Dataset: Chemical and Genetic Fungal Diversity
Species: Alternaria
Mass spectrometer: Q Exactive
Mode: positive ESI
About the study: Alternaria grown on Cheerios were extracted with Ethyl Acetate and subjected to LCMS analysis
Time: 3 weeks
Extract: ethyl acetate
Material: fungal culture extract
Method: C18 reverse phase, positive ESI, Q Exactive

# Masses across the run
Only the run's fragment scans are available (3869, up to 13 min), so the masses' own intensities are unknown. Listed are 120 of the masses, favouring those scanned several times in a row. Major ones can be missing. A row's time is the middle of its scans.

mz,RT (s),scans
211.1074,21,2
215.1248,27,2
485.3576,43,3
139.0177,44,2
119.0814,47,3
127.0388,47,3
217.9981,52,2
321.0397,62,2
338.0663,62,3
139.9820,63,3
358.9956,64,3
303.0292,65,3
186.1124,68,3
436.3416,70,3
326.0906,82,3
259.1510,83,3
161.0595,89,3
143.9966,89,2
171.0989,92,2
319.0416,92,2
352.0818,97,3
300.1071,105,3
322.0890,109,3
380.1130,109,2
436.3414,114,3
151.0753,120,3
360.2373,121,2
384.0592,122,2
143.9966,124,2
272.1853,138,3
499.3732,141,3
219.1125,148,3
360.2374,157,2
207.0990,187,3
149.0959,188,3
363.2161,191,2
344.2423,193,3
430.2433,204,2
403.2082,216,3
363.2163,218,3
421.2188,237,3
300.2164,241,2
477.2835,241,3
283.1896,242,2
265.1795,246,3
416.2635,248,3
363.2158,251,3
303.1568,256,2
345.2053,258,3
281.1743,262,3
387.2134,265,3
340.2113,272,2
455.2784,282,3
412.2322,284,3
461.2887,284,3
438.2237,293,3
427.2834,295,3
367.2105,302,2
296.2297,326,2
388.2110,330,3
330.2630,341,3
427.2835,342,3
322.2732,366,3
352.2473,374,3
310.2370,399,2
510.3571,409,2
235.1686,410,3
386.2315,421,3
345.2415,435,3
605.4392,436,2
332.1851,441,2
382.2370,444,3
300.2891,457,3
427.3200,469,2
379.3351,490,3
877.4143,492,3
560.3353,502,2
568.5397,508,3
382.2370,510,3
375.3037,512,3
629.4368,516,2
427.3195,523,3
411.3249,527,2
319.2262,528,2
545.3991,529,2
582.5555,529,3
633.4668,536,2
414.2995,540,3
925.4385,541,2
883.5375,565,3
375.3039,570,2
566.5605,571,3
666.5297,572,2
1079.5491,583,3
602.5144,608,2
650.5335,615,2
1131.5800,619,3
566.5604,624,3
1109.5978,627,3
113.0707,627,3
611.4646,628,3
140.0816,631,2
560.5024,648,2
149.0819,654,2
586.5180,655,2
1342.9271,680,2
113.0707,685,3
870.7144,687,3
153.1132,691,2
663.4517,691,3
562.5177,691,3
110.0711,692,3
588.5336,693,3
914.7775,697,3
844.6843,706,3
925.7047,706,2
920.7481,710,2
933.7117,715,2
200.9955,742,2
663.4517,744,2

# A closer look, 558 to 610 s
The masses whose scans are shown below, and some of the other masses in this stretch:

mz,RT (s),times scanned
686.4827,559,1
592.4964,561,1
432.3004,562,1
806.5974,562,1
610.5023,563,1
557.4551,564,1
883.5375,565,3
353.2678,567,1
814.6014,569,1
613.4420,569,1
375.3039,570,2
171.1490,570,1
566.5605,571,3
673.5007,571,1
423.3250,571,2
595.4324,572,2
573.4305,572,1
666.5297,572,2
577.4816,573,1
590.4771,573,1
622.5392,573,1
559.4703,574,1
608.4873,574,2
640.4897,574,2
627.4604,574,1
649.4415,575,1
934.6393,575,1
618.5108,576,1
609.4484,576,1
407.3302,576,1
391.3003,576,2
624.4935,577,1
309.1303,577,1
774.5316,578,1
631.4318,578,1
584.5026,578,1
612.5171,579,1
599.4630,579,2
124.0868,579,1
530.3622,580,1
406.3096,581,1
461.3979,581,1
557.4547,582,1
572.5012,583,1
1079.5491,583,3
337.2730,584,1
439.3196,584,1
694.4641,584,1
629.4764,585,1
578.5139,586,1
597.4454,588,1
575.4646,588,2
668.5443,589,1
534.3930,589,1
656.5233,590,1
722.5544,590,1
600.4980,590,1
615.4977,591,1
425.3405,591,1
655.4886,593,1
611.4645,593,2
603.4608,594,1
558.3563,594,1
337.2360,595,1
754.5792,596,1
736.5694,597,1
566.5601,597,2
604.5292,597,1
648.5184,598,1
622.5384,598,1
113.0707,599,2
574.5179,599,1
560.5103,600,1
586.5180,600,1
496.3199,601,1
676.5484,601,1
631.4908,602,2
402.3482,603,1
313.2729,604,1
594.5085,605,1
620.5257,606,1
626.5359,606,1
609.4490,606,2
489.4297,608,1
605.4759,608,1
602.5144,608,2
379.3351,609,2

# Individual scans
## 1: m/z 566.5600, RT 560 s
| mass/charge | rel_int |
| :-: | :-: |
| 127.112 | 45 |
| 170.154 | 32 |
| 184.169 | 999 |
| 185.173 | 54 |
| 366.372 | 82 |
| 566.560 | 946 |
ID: Likely formula C35H71N3O2 ([M+H]+, ion C35H72N3O2+). Class: Fatty Acyls.
Annotated peaks: 127.112 C8H15O+ | 184.169 C11H22NO+ | 366.372 C24H48NO+ | 566.560 C35H72N3O2+ precursor
Chance of each structure for C35H71N3O2 [M+H]+: CCCCCCCCCCCCCCCCCCCC(=O)NCCCCNCCCNC(=O)CCCCCCC (in silico): 14% | something else: 86%

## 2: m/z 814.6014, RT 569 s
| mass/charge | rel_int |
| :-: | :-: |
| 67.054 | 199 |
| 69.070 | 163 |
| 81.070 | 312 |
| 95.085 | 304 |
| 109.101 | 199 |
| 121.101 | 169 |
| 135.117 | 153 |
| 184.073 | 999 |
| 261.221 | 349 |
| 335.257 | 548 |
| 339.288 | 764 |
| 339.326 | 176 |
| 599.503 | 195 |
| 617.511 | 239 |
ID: Low-mass fragments fit 135.117 C10H15+, 109.101 C8H13+, 95.085 C7H11+, 81.070 C6H9+, 69.070 C5H9+, 67.054 C5H7+. Formula: undetermined. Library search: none.

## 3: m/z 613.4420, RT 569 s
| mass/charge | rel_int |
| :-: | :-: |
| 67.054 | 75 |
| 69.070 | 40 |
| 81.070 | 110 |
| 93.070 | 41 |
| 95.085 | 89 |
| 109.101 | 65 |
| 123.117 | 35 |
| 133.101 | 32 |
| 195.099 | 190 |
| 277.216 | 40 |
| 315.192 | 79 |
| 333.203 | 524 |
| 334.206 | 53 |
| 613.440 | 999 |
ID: Tentative composition C36H62NaO6+. Another ion of the same compound would help confirm this.
Annotated peaks: 67.054 C5H7+ | 69.070 C5H9+ | 81.070 C6H9+ | 93.070 C7H9+ | 95.085 C7H11+ | 109.101 C8H13+ | 123.117 C9H15+ | 133.101 C10H13+ | 195.099 C9H16NaO3+ | 277.216 C18H29O2+ | 315.192 C18H28NaO3+ | 333.203 C18H30NaO4+ | 613.440 C36H62NaO6+ precursor

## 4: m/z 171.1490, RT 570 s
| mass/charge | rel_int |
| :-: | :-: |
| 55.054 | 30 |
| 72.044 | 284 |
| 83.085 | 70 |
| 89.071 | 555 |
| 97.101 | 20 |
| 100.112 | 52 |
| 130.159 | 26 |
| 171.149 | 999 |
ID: [M+H]+ of C9H18N2O; best candidate, uncertain: 3-Cyclohexyl-1,1-dimethylurea, CN(C)C(=O)NC1CCCCC1.
Annotated peaks: 55.054 C4H7+ | 72.044 C3H6NO+ (C6H13N lost) | 83.085 C6H11+ (C3H8N2O lost) | 89.071 C3H9N2O+ (C6H10 lost) | 100.112 C6H14N+ (C3H5NO lost) | 171.149 C9H19N2O+ precursor
Chance of each structure for C9H18N2O [M+H]+: 3-Cyclohexyl-1,1-dimethylurea, CN(C)C(=O)NC1CCCCC1: 52% | something else: 48%

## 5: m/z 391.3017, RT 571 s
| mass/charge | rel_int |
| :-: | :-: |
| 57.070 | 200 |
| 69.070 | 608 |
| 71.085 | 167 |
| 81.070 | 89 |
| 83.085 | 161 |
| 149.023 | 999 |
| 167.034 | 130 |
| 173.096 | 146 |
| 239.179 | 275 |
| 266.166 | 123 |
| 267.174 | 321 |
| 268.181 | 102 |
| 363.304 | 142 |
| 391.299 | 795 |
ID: Low-mass fragments fit 83.085 C6H11+, 81.070 C6H9+, 71.085 C5H11+, 69.070 C5H9+, 57.070 C4H9+. Formula: undetermined. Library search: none.

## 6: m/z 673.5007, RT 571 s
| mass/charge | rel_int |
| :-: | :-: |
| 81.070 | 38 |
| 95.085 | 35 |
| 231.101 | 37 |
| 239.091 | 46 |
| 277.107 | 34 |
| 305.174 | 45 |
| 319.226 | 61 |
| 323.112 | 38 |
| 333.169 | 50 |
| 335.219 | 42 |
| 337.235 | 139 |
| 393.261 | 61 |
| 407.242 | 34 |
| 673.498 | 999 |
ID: Tentative composition C39H70NaO7+.
Annotated peaks: 81.070 C6H9+ | 95.085 C7H11+ | 231.101 C14H15O3+ | 239.091 C12H15O5+ | 277.107 C15H17O5+ | 305.174 C18H25O4+ | 319.226 C20H31O3+ | 333.169 C19H25O5+ | 335.219 C18H32NaO4+ | 337.235 C18H34NaO4+ | 393.261 C21H38NaO5+ | 407.242 C23H35O6+ | 673.498 C39H70NaO7+ precursor

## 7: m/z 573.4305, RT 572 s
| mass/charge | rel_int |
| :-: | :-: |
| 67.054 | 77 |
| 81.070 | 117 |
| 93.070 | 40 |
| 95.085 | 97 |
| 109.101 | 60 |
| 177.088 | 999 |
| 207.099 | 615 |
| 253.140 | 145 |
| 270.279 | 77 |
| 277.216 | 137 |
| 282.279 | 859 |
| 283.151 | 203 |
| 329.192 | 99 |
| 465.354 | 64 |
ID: Low-mass fragments fit 109.101 C8H13+, 95.085 C7H11+, 81.070 C6H9+, 67.054 C5H7+. Formula: undetermined. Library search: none.

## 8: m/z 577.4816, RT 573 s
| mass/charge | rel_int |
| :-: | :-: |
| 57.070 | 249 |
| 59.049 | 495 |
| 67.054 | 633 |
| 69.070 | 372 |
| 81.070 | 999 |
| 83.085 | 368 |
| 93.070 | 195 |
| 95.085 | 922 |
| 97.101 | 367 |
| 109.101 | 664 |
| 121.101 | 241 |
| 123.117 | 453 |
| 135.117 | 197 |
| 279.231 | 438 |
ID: Tentative composition C36H65O5+. Class: Glycerolipids. A better scan would help confirm this.
Annotated peaks: 57.070 C4H9+ | 59.049 C3H7O+ | 67.054 C5H7+ | 69.070 C5H9+ | 81.070 C6H9+ | 83.085 C6H11+ | 93.070 C7H9+ | 95.085 C7H11+ | 97.101 C7H13+ | 109.101 C8H13+ | 123.117 C9H15+ | 135.117 C10H15+ | 279.231 C18H31O2+

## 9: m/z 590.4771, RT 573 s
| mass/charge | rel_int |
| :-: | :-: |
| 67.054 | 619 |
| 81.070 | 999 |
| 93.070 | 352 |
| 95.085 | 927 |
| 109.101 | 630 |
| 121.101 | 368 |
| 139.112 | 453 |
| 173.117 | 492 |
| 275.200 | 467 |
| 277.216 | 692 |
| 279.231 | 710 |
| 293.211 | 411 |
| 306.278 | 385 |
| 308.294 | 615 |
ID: Tentative composition C36H64NO5+. A better scan would help confirm this.
Annotated peaks: 67.054 C5H7+ | 81.070 C6H9+ | 93.070 C7H9+ | 95.085 C7H11+ | 109.101 C8H13+ | 139.112 C9H15O+ | 173.117 C9H17O3+ | 275.200 C18H27O2+ | 277.216 C18H29O2+ | 279.231 C18H31O2+ | 293.211 C18H29O3+ | 306.278 C20H36NO+ | 308.294 C20H38NO+

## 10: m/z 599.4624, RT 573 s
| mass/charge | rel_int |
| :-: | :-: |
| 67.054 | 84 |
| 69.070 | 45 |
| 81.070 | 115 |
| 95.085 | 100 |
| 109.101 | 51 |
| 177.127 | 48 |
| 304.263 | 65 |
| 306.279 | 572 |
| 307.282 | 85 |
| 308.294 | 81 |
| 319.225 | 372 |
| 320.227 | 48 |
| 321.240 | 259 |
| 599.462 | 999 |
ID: Tentative composition C36H64NaO5+. A better scan would help confirm this.
Annotated peaks: 67.054 C5H7+ | 69.070 C5H9+ | 81.070 C6H9+ | 95.085 C7H11+ | 109.101 C8H13+ | 177.127 C12H17O+ | 319.225 C20H31O3+ | 321.240 C18H34NaO3+ | 599.462 C36H64NaO5+ precursor

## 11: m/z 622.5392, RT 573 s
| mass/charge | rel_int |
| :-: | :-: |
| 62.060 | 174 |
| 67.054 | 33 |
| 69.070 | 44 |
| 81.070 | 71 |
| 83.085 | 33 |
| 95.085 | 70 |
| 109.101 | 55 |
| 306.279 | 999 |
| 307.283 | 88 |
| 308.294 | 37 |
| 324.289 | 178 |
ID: Ion formula C38H72NO5+; adduct and structure open. Class: Fatty Acyls.
Annotated peaks: 62.060 C2H8NO+ | 69.070 C5H9+ | 81.070 C6H9+ | 95.085 C7H11+ | 109.101 C8H13+ | 306.279 C20H36NO+ | 324.289 C20H38NO2+

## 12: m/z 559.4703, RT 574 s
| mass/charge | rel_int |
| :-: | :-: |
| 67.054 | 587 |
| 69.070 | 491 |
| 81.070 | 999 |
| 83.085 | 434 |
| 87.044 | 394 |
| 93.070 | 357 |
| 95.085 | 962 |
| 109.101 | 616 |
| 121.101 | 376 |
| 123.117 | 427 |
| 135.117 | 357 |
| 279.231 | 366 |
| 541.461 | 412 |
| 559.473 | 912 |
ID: Tentative composition C36H63O4+.
Annotated peaks: 67.054 C5H7+ | 69.070 C5H9+ | 81.070 C6H9+ | 83.085 C6H11+ | 87.044 C4H7O2+ | 93.070 C7H9+ | 95.085 C7H11+ | 109.101 C8H13+ | 123.117 C9H15+ | 135.117 C10H15+ | 279.231 C18H31O2+ | 541.461 C36H61O3+ (H2O lost) | 559.473 C36H63O4+ precursor

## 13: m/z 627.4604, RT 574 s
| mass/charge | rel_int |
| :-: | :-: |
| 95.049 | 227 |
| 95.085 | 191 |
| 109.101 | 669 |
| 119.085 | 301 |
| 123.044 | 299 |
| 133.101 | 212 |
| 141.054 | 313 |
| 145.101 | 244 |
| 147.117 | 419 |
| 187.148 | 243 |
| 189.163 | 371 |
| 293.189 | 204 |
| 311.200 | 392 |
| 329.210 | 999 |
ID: Tentative composition C39H63O6+.
Annotated peaks: 95.049 C6H7O+ | 95.085 C7H11+ | 109.101 C8H13+ | 119.085 C9H11+ | 123.044 C7H7O2+ | 133.101 C10H13+ | 141.054 C7H9O3+ | 145.101 C11H13+ | 147.117 C11H15+ | 187.148 C14H19+ | 189.163 C14H21+ | 293.189 C21H25O+ | 311.200 C21H27O2+ | 329.210 C21H29O3+

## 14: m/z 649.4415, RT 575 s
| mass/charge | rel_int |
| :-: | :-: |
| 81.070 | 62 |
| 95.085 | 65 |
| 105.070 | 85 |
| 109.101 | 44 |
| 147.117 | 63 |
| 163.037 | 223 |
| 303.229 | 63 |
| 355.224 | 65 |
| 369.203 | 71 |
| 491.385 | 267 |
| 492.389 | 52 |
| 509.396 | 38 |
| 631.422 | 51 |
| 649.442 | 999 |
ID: Tentative composition C39H62NaO6+.
Annotated peaks: 81.070 C6H9+ | 95.085 C7H11+ | 105.070 C8H9+ | 109.101 C8H13+ | 147.117 C11H15+ | 163.037 C7H8NaO3+ | 303.229 C18H32NaO2+ | 355.224 C21H32NaO3+ | 369.203 C21H30NaO4+ | 491.385 C32H52NaO2+ | 509.396 C32H54NaO3+ | 649.442 C39H62NaO6+ precursor

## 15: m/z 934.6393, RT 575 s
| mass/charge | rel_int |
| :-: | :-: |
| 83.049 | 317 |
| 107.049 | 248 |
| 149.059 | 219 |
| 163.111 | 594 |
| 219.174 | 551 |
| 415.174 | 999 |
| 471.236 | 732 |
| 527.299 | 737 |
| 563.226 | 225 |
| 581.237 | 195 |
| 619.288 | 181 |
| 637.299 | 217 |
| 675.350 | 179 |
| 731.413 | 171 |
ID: Likely CC(C)(C)c1cc(CCC(=O)OCC(CO)(COC(=O)CCc2cc(C(C)(C)C)c(O)c(C(C)(C)C)c2)COC(=O)CCc2cc(C(C)(C)C)c(O)c(C(C)(C)C)c2)cc(C(C)(C)C)c1O (C56H84O10, [M+NH4]+).
Annotated peaks: 83.049 C5H7O+ | 107.049 C7H7O+ hydroxybenzyl | 149.059 C9H9O2+ | 163.111 C11H15O+ | 219.174 C15H23O+ from *Cc1cc(C(C)(C)C)c(O)c(C(C)(C)C)c1 | 415.174 C23H27O7+ | 471.236 C27H35O7+ | 527.299 C31H43O7+ | 581.237 C32H37O10+ | 637.299 C36H45O10+
Chance of each structure for C56H84O10 [M+NH4]+: CC(C)(C)c1cc(CCC(=O)OCC(CO)(COC(=O)CCc2cc(C(C)(C)C)c(O)c(C(C)(C)C)c2)COC(=O)CCc2cc(C(C)(C)C)c(O)c(C(C)(C)C)c2)cc(C(C)(C)C)c1O: 75% | something else: 25%

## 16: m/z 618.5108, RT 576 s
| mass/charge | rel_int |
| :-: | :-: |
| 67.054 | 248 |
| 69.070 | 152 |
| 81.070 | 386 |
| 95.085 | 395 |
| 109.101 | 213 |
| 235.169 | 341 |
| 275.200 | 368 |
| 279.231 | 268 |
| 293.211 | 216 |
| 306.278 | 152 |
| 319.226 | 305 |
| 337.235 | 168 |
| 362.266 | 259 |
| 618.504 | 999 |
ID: Low-mass fragments fit 109.101 C8H13+, 95.085 C7H11+, 81.070 C6H9+, 69.070 C5H9+, 67.054 C5H7+. Candidate ion formulas, none certain: C35H72NO5S+, score 0.09. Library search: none.

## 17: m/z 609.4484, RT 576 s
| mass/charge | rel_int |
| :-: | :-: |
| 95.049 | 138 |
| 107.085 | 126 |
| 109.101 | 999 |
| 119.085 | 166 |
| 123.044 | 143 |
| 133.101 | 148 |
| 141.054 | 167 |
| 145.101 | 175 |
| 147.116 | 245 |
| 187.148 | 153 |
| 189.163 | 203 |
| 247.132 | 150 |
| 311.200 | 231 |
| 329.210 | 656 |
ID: Low-mass fragments fit 147.116 C11H15+, 145.101 C11H13+, 141.054 C7H9O3+, 133.101 C10H13+, 123.044 C7H7O2+, 119.085 C9H11+, 109.101 C8H13+, 107.085 C8H11+, 95.049 C6H7O+. Candidate ion formulas, none certain: C32H66O8P+, score 0.34; C39H61O5+, score 0.16. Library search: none.

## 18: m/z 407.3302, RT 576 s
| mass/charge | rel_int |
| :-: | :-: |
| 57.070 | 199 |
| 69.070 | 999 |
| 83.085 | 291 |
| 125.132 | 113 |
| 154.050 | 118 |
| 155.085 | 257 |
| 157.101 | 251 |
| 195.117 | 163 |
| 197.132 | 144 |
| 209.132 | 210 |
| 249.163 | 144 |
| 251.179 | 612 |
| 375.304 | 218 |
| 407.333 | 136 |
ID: Tentative composition C29H43O+.
Annotated peaks: 57.070 C4H9+ | 69.070 C5H9+ | 83.085 C6H11+ | 125.132 C9H17+ | 155.085 C12H11+ | 157.101 C12H13+ | 195.117 C15H15+ | 197.132 C15H17+ | 209.132 C16H17+ | 249.163 C19H21+ | 251.179 C19H23+ | 375.304 C28H39+ (CH4O lost) | 407.333 C29H43O+ precursor
Chance of each structure for C29H46O3 [M+H-2H2O]+: COC1C=C2C(=CCC3(C)C2CCC3C(C)C=CC(C)C(C)C)C2(C)CCC(O)CC12O: 17% | something else: 83%

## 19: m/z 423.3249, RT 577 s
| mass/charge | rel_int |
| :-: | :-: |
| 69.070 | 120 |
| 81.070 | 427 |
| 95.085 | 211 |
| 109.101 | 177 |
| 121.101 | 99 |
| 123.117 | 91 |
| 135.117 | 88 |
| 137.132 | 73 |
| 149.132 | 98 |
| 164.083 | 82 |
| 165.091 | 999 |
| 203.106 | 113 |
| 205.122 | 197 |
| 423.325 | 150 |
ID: Ion formula C29H43O2+; adduct and structure open. Class: Prenol lipids.
Annotated peaks: 69.070 C5H9+ | 81.070 C6H9+ | 95.085 C7H11+ | 109.101 C8H13+ | 123.117 C9H15+ | 135.117 C10H15+ | 137.132 C10H17+ | 149.132 C11H17+ | 165.091 C10H13O2+ | 203.106 C13H15O2+ | 205.122 C13H17O2+ | 423.325 C29H43O2+ precursor

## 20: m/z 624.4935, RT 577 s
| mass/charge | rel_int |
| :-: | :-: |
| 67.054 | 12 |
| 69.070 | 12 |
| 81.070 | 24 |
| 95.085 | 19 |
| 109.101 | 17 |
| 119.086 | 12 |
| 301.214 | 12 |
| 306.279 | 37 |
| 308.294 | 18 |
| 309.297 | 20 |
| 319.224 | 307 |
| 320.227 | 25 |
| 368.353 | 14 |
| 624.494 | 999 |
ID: Tentative composition C38H67NNaO4+. Another ion of the same compound would help confirm this.
Annotated peaks: 81.070 C6H9+ | 95.085 C7H11+ | 109.101 C8H13+ | 119.086 C9H11+ | 301.214 C18H30NaO2+ | 306.279 C20H36NO+ | 308.294 C20H38NO+ | 319.224 C18H32NaO3+ | 368.353 C23H46NO2+ | 624.494 C38H67NNaO4+ precursor

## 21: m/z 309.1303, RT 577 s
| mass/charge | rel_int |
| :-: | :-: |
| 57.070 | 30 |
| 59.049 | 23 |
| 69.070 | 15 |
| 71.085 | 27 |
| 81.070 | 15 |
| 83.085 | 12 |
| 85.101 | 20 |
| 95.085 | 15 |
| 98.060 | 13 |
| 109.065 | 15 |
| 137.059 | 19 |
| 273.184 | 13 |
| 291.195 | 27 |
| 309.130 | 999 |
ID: Tentative composition C14H22NaO6+.
Annotated peaks: 57.070 C4H9+ | 59.049 C3H7O+ | 69.070 C5H9+ | 71.085 C5H11+ | 81.070 C6H9+ | 83.085 C6H11+ | 85.101 C6H13+ | 95.085 C7H11+ | 109.065 C7H9O+ | 137.059 C8H9O2+ | 309.130 C14H22NaO6+ precursor

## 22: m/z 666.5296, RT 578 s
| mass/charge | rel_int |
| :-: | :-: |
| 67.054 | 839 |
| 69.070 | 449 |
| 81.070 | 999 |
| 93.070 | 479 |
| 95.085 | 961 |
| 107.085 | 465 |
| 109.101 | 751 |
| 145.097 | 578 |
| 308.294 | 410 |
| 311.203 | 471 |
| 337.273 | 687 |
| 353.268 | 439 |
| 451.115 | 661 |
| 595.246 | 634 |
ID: Tentative composition C39H72NO7+. A better scan would help confirm this.
Annotated peaks: 67.054 C5H7+ | 69.070 C5H9+ | 81.070 C6H9+ | 93.070 C7H9+ | 95.085 C7H11+ | 107.085 C8H11+ | 109.101 C8H13+ | 308.294 C20H38NO+ | 337.273 C21H37O3+ | 353.268 C21H37O4+

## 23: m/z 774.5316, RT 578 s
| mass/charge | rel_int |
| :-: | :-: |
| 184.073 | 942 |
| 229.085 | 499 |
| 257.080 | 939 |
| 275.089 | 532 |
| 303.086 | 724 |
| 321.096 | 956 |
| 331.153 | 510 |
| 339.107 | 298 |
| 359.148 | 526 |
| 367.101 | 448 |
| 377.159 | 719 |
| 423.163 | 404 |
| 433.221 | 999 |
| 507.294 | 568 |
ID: Formula: undetermined. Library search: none.

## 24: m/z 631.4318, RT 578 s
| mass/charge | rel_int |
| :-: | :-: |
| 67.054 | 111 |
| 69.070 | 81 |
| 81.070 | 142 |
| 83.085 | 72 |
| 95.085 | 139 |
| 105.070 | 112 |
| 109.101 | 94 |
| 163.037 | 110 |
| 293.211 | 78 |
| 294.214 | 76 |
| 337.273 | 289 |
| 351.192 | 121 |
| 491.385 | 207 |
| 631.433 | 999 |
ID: Tentative composition C39H60NaO5+.
Annotated peaks: 67.054 C5H7+ | 69.070 C5H9+ | 81.070 C6H9+ | 83.085 C6H11+ | 95.085 C7H11+ | 105.070 C8H9+ | 109.101 C8H13+ | 163.037 C7H8NaO3+ | 293.211 C18H29O3+ | 337.273 C21H37O3+ | 351.192 C21H28NaO3+ | 491.385 C32H52NaO2+ | 631.433 C39H60NaO5+ precursor

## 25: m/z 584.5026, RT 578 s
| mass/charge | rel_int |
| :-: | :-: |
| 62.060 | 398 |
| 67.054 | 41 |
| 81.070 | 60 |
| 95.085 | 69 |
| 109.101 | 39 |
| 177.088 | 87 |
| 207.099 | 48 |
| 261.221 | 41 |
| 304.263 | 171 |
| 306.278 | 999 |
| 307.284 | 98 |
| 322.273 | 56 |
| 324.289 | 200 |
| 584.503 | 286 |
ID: Likely formula C38H65NO3 ([M+H]+, ion C38H66NO3+).
Annotated peaks: 62.060 C2H8NO+ | 67.054 C5H7+ | 81.070 C6H9+ | 95.085 C7H11+ | 261.221 C18H29O+ | 304.263 C20H34NO+ | 306.278 C20H36NO+ | 322.273 C20H36NO2+ | 324.289 C20H38NO2+ | 584.503 C38H66NO3+ precursor
Chance of each structure for C38H65NO3 [M+H]+: CCC=CCC=CCC=CCCCCCCCC(=O)OCCNC(=O)CCCCCCCC=CCC=CCCCCC (in silico): 10% | CCC=CCC=CCC=CCCCCCCCC(=O)N(CCO)C(=O)CCCCCCCC=CCC=CCCCCC (in silico): 5% | something else: 85%

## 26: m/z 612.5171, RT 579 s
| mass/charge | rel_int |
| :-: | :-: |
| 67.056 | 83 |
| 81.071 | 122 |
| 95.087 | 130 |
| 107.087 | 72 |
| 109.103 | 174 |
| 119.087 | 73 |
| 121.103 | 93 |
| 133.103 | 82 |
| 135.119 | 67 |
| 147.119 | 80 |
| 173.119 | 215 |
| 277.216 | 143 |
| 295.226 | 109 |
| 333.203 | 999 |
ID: Tentative composition C36H70NO6+. A better scan would help confirm this.

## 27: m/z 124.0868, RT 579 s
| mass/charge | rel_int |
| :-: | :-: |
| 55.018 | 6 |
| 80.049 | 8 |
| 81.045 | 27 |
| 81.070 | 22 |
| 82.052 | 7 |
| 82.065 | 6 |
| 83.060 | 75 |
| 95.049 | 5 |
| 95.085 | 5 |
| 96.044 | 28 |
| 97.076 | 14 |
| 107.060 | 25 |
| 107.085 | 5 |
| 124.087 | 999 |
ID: Ion formula C6H10N3+; adduct and structure open. Class: Diazines.
Annotated peaks: 80.049 C5H6N+ (CH4N2 lost) | 81.045 C4H5N2+ (C2H5N lost) | 82.065 C5H8N+ (CH2N2 lost) | 83.060 C4H7N2+ (C2H3N lost) | 97.076 C5H9N2+ (HCN lost) | 107.060 C6H7N2+ (NH3 lost) | 124.087 C6H10N3+ precursor

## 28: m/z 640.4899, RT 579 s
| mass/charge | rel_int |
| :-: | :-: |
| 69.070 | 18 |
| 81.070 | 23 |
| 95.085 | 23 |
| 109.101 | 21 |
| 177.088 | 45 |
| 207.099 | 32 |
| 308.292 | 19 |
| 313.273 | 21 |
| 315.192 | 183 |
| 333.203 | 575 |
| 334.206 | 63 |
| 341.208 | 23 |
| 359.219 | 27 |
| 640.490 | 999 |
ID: Tentative composition C38H67NNaO5+. Another ion of the same compound would help confirm this.
Annotated peaks: 95.085 C7H11+ | 177.088 C9H14NaO2+ | 207.099 C10H16NaO3+ | 315.192 C18H28NaO3+ | 333.203 C18H30NaO4+ | 359.219 C20H32NaO4+ | 640.490 C38H67NNaO5+ precursor

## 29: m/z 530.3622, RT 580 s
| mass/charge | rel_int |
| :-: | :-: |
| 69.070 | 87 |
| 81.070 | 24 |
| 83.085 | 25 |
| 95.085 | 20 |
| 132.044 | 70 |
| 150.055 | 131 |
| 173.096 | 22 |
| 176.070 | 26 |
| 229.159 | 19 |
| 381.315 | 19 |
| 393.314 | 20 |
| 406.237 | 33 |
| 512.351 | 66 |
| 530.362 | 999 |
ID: Precursor ion composition C35H48NO3+; no structure assigned.
Annotated peaks: 69.070 C5H9+ | 81.070 C6H9+ | 83.085 C6H11+ | 95.085 C7H11+ | 132.044 C8H6NO+ | 150.055 C8H8NO2+ | 173.096 C12H13O+ | 176.070 C10H10NO2+ | 229.159 C16H21O+ | 381.315 C27H41O+ | 393.314 C28H41O+ | 406.237 C26H32NO3+ | 512.351 C35H46NO2+ (H2O lost) | 530.362 C35H48NO3+ precursor

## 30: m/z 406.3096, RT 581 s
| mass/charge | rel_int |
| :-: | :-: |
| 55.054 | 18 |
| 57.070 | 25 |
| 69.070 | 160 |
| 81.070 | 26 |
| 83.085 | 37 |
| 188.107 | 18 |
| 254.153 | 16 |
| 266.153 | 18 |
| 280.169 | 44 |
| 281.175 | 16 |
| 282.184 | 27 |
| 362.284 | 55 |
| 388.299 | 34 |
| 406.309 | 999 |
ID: Tentative composition C28H40NO+. Another ion of the same compound would help confirm this.
Annotated peaks: 55.054 C4H7+ | 57.070 C4H9+ | 69.070 C5H9+ | 81.070 C6H9+ | 83.085 C6H11+ | 188.107 C12H14NO+ | 254.153 C17H20NO+ | 266.153 C18H20NO+ | 280.169 C19H22NO+ | 282.184 C19H24NO+ | 362.284 C26H36N+ (C2H4O lost) | 388.299 C28H38N+ (H2O lost) | 406.309 C28H40NO+ precursor

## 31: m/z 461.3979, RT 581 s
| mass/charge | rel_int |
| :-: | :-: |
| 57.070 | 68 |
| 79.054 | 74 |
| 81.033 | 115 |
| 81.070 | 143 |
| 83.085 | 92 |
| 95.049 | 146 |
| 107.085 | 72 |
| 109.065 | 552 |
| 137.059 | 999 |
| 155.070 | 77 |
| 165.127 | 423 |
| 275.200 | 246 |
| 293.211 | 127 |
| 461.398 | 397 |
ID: Tentative composition C30H53O3+.
Annotated peaks: 57.070 C4H9+ | 79.054 C6H7+ | 81.033 C5H5O+ | 81.070 C6H9+ | 83.085 C6H11+ | 95.049 C6H7O+ | 107.085 C8H11+ | 109.065 C7H9O+ | 137.059 C8H9O2+ | 155.070 C8H11O3+ | 165.127 C11H17O+ | 275.200 C18H27O2+ | 293.211 C18H29O3+ | 461.398 C30H53O3+ precursor

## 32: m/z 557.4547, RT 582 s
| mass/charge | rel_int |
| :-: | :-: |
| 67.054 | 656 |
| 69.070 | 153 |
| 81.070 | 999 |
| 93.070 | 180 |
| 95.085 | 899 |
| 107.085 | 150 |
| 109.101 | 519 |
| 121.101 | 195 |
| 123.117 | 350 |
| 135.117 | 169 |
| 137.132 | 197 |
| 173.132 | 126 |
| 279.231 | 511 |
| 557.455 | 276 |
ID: Ion formula C36H61O4+; adduct and structure open. Class: Fatty Acyls.
Annotated peaks: 67.054 C5H7+ | 69.070 C5H9+ | 81.070 C6H9+ | 93.070 C7H9+ | 95.085 C7H11+ | 107.085 C8H11+ | 109.101 C8H13+ | 123.117 C9H15+ | 135.117 C10H15+ | 137.132 C10H17+ | 173.132 C13H17+ | 279.231 C18H31O2+ | 557.455 C36H61O4+ precursor

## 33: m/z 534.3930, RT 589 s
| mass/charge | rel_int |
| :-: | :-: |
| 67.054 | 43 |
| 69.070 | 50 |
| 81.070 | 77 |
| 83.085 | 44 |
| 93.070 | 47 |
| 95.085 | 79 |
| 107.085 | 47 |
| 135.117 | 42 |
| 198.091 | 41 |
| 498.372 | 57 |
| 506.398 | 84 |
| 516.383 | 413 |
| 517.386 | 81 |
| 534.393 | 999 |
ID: Ion formula C35H52NO3+; adduct and structure open.
Annotated peaks: 67.054 C5H7+ | 69.070 C5H9+ | 81.070 C6H9+ | 83.085 C6H11+ | 93.070 C7H9+ | 95.085 C7H11+ | 107.085 C8H11+ | 135.117 C10H15+ | 198.091 C13H12NO+ | 498.372 C35H48NO+ (2 H2O lost) | 506.398 C34H52NO2+ (CO lost) | 516.383 C35H50NO2+ (H2O lost) | 534.393 C35H52NO3+ precursor

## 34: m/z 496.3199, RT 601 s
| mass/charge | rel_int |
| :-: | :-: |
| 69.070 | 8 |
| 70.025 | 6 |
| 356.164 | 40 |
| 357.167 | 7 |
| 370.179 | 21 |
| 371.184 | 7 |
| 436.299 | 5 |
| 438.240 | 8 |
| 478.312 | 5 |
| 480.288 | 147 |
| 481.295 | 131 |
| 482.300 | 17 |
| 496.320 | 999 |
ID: Best formula C34H41NO2 as [M+H]+; not identified further.
Annotated peaks: 69.070 C5H9+ | 356.164 C24H22NO2+ | 370.179 C25H24NO2+ | 480.288 C33H38NO2+ (CH4 lost) | 481.295 C33H39NO2+• | 496.320 C34H42NO2+ precursor

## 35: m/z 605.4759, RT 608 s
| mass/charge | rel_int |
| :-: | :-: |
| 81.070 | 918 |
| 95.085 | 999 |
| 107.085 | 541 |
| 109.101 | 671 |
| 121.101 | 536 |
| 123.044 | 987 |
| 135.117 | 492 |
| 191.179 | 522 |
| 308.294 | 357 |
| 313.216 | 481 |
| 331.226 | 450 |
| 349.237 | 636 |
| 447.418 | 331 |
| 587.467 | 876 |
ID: Likely formula C37H64O6 ([M+H]+, ion C37H65O6+). Class: Prenol lipids.
Annotated peaks: 81.070 C6H9+ | 95.085 C7H11+ | 107.085 C8H11+ | 109.101 C8H13+ | 123.044 C7H7O2+ | 135.117 C10H15+ | 191.179 C14H23+ | 313.216 C21H29O2+ | 331.226 C21H31O3+ | 349.237 C21H33O4+ | 447.418 C30H55O2+ | 587.467 C37H63O5+ (H2O lost)

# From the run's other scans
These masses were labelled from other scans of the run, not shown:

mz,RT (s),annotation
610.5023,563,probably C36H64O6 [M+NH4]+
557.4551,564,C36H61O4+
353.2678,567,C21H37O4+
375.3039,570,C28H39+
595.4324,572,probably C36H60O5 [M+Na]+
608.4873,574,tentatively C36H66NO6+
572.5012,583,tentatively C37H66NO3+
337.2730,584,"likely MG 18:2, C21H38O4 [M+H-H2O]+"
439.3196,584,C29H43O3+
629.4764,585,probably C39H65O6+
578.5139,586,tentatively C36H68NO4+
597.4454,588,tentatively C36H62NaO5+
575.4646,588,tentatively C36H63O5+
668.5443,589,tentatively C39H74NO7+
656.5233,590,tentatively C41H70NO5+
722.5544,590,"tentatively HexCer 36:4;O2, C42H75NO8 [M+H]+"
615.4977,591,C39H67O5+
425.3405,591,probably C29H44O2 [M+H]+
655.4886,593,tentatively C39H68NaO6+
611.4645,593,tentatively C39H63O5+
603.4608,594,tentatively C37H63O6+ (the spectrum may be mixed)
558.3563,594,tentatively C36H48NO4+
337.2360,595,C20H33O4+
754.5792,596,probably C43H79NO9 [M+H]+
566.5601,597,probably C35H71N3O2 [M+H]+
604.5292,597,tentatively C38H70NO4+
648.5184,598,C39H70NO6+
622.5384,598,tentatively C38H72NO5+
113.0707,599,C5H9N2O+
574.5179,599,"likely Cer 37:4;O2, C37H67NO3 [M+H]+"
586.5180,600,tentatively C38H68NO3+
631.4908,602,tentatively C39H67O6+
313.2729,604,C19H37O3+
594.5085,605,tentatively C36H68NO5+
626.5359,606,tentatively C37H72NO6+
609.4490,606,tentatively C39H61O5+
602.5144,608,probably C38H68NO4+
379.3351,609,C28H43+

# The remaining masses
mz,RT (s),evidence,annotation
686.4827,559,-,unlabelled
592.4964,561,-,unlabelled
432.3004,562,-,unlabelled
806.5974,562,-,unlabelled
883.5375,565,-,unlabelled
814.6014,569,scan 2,unlabelled
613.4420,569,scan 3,tentatively C36H62NaO6+
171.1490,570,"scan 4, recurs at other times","tentatively 3-Cyclohexyl-1,1-dimethylurea, C9H18N2O [M+H]+ (perhaps background, or a peak's tail)"
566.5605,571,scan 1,probably C35H71N3O2 [M+H]+
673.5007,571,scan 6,tentatively C39H70NaO7+
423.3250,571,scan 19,C29H43O2+
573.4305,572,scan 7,unlabelled
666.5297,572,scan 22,tentatively C39H72NO7+
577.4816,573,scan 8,tentatively C36H65O5+
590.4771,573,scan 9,tentatively C36H64NO5+
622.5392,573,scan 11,C38H72NO5+
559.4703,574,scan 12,tentatively C36H63O4+
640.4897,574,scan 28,tentatively C38H67NNaO5+
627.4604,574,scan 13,tentatively C39H63O6+
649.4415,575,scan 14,tentatively C39H62NaO6+
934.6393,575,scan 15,"likely CC(C)(C)c1cc(CCC(=O)OCC(CO)(COC(=O)CCc2cc(C(C)(C)C)c(O)c(C(C)(C)C)c2)COC(=O)CCc2cc(C(C)(C)C)c(O)c(C(C)(C)C)c2)cc(C(C)(C)C)c1O, C56H84O10 [M+NH4]+, usually a lab contaminant"
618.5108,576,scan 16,unlabelled
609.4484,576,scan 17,unlabelled
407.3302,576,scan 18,tentatively C29H43O+
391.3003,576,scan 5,unlabelled
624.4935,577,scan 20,tentatively C38H67NNaO4+
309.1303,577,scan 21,tentatively C14H22NaO6+
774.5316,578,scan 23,unlabelled
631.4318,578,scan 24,tentatively C39H60NaO5+
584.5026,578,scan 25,probably C38H65NO3 [M+H]+
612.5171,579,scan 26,tentatively C36H70NO6+
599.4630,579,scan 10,tentatively C36H64NaO5+
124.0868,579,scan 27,C6H10N3+
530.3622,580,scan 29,C35H48NO3+
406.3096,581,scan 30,tentatively C28H40NO+
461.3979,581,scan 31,tentatively C30H53O3+
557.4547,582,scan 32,C36H61O4+
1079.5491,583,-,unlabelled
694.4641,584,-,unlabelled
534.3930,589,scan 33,C35H52NO3+
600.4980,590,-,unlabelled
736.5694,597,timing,probably [M+H-H2O]+ of the molecule that gives 754.5792 (C43H79NO9)
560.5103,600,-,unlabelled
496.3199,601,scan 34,probably C34H41NO2 [M+H]+
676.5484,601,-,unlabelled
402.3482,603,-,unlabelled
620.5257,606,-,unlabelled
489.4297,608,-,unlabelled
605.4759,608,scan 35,probably C37H64O6 [M+H]+

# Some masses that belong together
- At 596 s, 2 masses probably come from one molecule, C43H79NO9: 754.5792 [M+H]+ and 736.5694 [M+H-H2O]+.